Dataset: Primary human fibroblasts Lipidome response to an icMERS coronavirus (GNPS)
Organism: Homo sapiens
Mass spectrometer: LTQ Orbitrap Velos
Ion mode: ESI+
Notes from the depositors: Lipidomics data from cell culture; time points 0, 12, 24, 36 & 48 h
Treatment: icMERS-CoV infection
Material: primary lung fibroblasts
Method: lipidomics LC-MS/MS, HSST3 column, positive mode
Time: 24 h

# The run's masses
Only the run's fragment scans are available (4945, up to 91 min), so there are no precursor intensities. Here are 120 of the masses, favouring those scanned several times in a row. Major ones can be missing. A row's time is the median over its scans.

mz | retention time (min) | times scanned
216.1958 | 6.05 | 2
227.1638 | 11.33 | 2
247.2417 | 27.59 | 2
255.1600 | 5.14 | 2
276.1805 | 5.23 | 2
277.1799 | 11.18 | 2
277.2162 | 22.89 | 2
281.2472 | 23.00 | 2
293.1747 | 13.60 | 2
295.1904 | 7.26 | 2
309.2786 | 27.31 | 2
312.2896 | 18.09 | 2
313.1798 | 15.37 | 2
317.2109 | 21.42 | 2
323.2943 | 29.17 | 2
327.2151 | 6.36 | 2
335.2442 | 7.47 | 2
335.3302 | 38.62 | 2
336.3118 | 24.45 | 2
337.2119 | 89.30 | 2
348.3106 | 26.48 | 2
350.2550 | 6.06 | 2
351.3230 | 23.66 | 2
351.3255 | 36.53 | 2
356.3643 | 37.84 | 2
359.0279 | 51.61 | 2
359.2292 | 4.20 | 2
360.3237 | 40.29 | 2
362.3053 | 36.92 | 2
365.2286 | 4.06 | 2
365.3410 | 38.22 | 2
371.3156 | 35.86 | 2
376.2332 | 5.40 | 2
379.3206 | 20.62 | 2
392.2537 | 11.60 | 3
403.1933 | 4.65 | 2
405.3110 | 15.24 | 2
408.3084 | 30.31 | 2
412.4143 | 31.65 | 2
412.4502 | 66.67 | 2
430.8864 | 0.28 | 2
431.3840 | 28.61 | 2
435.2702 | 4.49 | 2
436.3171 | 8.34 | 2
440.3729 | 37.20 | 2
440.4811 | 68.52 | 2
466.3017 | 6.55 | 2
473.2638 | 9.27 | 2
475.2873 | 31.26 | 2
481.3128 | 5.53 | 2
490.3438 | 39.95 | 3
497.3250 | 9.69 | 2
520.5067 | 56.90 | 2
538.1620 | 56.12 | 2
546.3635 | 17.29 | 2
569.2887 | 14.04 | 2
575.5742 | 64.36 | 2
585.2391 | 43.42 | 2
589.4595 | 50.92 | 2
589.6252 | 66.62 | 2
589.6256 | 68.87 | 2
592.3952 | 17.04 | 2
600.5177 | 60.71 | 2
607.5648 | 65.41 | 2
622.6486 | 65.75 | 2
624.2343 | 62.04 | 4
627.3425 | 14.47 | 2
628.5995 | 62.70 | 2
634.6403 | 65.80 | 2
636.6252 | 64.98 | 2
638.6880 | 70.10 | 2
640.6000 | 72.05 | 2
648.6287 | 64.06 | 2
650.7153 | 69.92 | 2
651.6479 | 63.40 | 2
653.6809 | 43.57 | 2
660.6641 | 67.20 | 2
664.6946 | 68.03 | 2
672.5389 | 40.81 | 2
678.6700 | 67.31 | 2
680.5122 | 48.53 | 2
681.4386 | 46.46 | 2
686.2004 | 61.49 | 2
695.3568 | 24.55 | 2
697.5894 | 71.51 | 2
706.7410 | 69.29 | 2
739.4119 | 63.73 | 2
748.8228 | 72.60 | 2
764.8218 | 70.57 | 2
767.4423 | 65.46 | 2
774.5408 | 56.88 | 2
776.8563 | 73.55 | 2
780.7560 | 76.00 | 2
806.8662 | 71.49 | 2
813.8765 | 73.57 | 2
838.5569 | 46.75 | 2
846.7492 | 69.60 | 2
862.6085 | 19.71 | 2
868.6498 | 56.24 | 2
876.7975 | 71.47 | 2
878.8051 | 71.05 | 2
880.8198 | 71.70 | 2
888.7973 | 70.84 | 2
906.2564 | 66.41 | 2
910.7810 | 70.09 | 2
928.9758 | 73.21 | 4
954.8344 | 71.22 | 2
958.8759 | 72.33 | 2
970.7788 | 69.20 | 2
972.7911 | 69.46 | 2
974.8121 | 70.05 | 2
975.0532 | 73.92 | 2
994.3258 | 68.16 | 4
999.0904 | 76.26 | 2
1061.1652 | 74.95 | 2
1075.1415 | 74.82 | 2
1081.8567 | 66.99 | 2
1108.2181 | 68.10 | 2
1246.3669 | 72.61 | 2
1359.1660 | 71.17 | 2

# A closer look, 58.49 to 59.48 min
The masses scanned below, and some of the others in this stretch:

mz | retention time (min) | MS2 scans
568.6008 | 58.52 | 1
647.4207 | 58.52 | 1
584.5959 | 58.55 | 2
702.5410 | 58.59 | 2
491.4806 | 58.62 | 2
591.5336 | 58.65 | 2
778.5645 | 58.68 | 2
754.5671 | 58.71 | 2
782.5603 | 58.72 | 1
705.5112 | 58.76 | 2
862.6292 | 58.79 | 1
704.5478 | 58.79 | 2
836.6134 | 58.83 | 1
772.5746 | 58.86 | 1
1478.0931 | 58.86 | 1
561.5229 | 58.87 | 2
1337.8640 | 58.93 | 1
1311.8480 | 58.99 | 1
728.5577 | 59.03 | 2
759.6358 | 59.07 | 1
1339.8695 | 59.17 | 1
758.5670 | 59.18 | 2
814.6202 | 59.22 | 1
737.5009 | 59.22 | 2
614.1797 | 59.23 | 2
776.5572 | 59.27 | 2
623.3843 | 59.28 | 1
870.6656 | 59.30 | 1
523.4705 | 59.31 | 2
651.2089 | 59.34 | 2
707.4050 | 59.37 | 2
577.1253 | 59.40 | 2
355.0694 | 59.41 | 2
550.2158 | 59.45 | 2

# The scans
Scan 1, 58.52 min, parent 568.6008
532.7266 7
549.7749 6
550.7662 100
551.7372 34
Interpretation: The ion is C37H78NO2+. This scan alone may not settle the call.

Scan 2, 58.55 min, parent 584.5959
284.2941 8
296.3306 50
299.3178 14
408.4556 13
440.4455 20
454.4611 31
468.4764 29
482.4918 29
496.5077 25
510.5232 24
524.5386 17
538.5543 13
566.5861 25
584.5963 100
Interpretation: Best ion formula, uncertain: C37H78NO3+.
Peak formulas, by exact mass: 584.5963 precursor; 566.5861 C37H76NO2+ (H2O lost); 538.5543 C35H72NO2+ (C2H6O lost); 524.5386 C34H70NO2+ (C3H8O lost); 510.5232 C33H68NO2+ (C4H10O lost); 496.5077 C32H66NO2+ (C5H12O lost); 482.4918 C31H64NO2+; 468.4764 C30H62NO2+; 454.4611 C29H60NO2+; 440.4455 C28H58NO2+; 408.4556 C28H58N+; 296.3306 C20H42N+; 284.2941 C18H38NO+

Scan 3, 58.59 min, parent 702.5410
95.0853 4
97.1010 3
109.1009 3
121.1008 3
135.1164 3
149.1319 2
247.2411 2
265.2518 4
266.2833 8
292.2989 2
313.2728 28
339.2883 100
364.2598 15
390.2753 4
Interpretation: The ion is C39H77NO7P+.
Peak formulas, by exact mass: 339.2883 C21H39O3+; 313.2728 C19H37O3+; 266.2833 C18H36N+; 95.0853 C7H11+

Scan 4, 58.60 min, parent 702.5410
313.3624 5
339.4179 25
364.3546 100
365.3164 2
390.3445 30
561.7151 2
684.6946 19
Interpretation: The ion is C39H77NO7P+. Class: Glycerophospholipids. This scan alone may not settle the call.
Peak formulas, by exact mass: 364.3546 C24H46NO+

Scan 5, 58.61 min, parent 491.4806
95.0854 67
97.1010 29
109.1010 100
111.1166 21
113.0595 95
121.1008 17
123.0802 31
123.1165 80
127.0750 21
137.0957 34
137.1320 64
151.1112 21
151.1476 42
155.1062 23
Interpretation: Best ion formula, uncertain: C33H63O2+.
Peak formulas, by exact mass: 155.1062 C9H15O2+; 151.1476 C11H19+; 151.1112 C10H15O+; 137.1320 C10H17+; 137.0957 C9H13O+; 127.0750 C7H11O2+; 123.1165 C9H15+; 123.0802 C8H11O+; 121.1008 C9H13+; 113.0595 C6H9O2+; 111.1166 C8H15+; 109.1010 C8H13+; 97.1010 C7H13+; 95.0854 C7H11+

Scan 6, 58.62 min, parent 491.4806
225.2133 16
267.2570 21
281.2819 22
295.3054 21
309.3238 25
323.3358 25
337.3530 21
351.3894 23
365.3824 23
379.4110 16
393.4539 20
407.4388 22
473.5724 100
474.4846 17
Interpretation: Best ion formula, uncertain: C33H63O2+. This scan alone may not settle the call. Some main peaks are unassigned, so the spectrum may be mixed.

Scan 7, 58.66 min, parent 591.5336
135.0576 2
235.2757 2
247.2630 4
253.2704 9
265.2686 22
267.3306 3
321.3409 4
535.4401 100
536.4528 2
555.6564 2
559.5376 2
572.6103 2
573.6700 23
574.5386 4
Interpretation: The ion is C38H71O4+. This scan alone may not settle the call.

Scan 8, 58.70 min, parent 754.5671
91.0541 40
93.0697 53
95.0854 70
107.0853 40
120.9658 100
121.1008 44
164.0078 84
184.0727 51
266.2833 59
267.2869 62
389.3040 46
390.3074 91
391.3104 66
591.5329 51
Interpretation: By mass alone: 121.1008 C9H13+, 107.0853 C8H11+, 95.0854 C7H11+, 93.0697 C7H9+, 91.0541 C7H7+. Possible markers: 91.0541 (benzyl or tropylium).

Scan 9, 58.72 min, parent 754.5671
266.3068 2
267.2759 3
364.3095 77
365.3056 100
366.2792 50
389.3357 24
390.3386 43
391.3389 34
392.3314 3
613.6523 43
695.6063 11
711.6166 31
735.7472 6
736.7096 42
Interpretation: Candidate ion formulas, none certain: C41H82NNaO7P+ 0.19; C43H81NO7P+ 0.08.

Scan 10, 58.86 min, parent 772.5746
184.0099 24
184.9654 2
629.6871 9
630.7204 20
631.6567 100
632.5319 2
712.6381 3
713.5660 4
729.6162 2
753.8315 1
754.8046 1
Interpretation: Best ion formula, uncertain: C43H81NO8P+. What was isolated is the M+2 isotope of that ion.

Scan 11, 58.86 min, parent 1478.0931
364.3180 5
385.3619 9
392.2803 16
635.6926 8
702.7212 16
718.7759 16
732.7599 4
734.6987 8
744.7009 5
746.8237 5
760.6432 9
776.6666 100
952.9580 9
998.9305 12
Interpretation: The ion is C82H156N2NaO14P2+. This ion alone may not settle the call. Some main peaks are unassigned, so the spectrum may be mixed.

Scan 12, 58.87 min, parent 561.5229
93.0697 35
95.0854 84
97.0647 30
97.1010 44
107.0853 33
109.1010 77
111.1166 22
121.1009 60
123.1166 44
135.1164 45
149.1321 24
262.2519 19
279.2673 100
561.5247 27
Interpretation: Likely formula C37H68O3 ([M+H]+, ion C37H69O3+).
Peak formulas, by exact mass: 561.5247 precursor; 279.2673 C19H35O+; 149.1321 C11H17+; 135.1164 C10H15+; 123.1166 C9H15+; 121.1009 C9H13+; 111.1166 C8H15+; 109.1010 C8H13+; 107.0853 C8H11+; 97.1010 C7H13+; 97.0647 C6H9O+; 95.0854 C7H11+; 93.0697 C7H9+

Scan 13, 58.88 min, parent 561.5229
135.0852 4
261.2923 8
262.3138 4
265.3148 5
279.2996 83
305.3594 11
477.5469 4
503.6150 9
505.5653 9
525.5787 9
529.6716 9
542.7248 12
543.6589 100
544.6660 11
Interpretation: Best ion formula, uncertain: C37H69O3+. This scan alone may not settle the call. Some main peaks are unassigned, so the spectrum may be mixed.

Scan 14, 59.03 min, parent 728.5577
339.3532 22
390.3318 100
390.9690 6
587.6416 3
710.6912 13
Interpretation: The ion is C41H79NO7P+. This scan alone may not settle the call.

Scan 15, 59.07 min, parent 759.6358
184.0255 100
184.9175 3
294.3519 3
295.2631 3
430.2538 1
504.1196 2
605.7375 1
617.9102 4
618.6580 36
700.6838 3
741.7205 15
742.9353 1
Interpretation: Best ion formula, uncertain: C43H88N2O6P+.

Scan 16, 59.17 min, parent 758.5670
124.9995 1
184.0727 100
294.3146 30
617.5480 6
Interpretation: Best ion formula, uncertain: C42H81NO8P+. This scan alone may not settle the call.
Peak formulas, by exact mass: 617.5480 C40H73O4+; 294.3146 C20H40N+; 184.0727 C5H15NO4P+

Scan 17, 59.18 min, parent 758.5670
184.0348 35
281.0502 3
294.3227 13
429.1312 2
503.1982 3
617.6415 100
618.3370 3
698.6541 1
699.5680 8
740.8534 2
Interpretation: Best ion formula, uncertain: C42H81NO8P+. This scan alone may not settle the call. Some main peaks are unassigned, so the spectrum may be mixed.

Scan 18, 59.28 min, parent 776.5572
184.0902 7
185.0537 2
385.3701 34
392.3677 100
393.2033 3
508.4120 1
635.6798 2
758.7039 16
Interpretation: Probably PE O-38:4, C43H80NO7P, as [M+Na]+. This ion alone may not settle the call.

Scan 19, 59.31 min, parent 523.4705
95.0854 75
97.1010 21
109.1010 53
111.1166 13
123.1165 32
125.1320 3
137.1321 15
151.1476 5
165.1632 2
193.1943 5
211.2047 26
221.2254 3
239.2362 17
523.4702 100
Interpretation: Best ion formula, uncertain: C33H63O4+.
Peak formulas, by exact mass: 523.4702 precursor; 239.2362 C16H31O+; 221.2254 C16H29+; 211.2047 C14H27O+; 193.1943 C14H25+; 151.1476 C11H19+; 137.1321 C10H17+; 125.1320 C9H17+; 123.1165 C9H15+; 111.1166 C8H15+; 109.1010 C8H13+; 97.1010 C7H13+; 95.0854 C7H11+

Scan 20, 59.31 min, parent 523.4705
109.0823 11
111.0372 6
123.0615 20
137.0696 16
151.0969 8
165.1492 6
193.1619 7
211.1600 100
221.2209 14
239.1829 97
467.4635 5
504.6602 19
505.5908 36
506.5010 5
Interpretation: The ion is C33H63O4+. This scan alone may not settle the call.

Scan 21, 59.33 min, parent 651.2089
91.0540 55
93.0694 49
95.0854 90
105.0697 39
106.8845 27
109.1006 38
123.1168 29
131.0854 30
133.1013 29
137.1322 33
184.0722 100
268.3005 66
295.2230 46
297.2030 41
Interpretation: By mass alone: 137.1322 C10H17+, 133.1013 C10H13+, 131.0854 C10H11+, 123.1168 C9H15+, 105.0697 C8H9+, 95.0854 C7H11+, 93.0694 C7H9+, 91.0540 C7H7+. Possible markers: 91.0540 (benzyl or tropylium).

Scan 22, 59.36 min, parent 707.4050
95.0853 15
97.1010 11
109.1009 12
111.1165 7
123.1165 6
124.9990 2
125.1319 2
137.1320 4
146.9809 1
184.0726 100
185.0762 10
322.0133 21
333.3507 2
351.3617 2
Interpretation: By mass alone: 123.1165 C9H15+, 111.1165 C8H15+, 109.1009 C8H13+, 97.1010 C7H13+, 95.0853 C7H11+.

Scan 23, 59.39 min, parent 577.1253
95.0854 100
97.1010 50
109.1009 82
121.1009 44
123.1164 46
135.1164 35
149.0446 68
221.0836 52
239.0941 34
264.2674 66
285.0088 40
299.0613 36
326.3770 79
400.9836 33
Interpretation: By mass alone: 135.1164 C10H15+, 123.1164 C9H15+, 121.1009 C9H13+, 109.1009 C8H13+, 97.1010 C7H13+, 95.0854 C7H11+.

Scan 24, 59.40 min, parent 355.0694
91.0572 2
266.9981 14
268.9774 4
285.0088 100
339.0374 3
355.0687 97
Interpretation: Likely siloxane background ion.

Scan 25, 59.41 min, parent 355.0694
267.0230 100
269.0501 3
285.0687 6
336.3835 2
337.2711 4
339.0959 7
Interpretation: Likely siloxane background ion. This scan alone may not settle the call.

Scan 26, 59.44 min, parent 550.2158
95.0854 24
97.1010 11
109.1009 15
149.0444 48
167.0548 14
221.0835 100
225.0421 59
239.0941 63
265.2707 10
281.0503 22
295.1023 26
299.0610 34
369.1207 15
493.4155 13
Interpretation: By mass alone: 109.1009 C8H13+, 97.1010 C7H13+, 95.0854 C7H11+.

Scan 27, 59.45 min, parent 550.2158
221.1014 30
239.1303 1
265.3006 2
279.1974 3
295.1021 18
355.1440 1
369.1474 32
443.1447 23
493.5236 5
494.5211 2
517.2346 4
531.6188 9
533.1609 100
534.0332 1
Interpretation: Likely siloxane background ion. This scan alone may not settle the call.

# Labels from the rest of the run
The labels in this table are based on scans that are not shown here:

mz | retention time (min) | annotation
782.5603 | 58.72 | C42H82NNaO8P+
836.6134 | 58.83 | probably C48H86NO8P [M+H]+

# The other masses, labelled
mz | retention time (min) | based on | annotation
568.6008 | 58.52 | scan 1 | probably C37H78NO2+
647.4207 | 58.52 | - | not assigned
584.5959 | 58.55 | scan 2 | tentatively C37H78NO3+
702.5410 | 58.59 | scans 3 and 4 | C39H77NO7P+
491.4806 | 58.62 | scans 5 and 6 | tentatively C33H63O2+
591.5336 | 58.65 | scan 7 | probably C38H71O4+
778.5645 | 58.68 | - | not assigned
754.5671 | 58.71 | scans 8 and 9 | not assigned
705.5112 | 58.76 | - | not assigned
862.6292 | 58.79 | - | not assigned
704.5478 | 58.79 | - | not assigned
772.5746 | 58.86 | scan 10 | perhaps an isotope peak of C43H81NO8P+
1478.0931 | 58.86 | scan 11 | probably C82H156N2NaO14P2+ (the spectrum may be mixed)
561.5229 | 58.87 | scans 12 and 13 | probably C37H68O3 [M+H]+
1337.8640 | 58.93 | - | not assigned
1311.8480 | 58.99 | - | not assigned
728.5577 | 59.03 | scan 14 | probably C41H79NO7P+
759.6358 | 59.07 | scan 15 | tentatively C43H88N2O6P+
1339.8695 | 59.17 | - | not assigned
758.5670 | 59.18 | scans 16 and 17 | tentatively C42H81NO8P+
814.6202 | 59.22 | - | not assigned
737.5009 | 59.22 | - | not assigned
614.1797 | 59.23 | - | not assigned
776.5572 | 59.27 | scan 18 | likely PE O-38:4, C43H80NO7P [M+Na]+
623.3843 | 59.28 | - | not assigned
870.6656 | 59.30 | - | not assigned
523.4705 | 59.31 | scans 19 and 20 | tentatively C33H63O4+
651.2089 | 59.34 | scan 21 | not assigned
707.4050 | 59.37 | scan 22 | not assigned
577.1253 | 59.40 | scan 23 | not assigned
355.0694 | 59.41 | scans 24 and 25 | probably a siloxane background ion
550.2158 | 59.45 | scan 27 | probably a siloxane background ion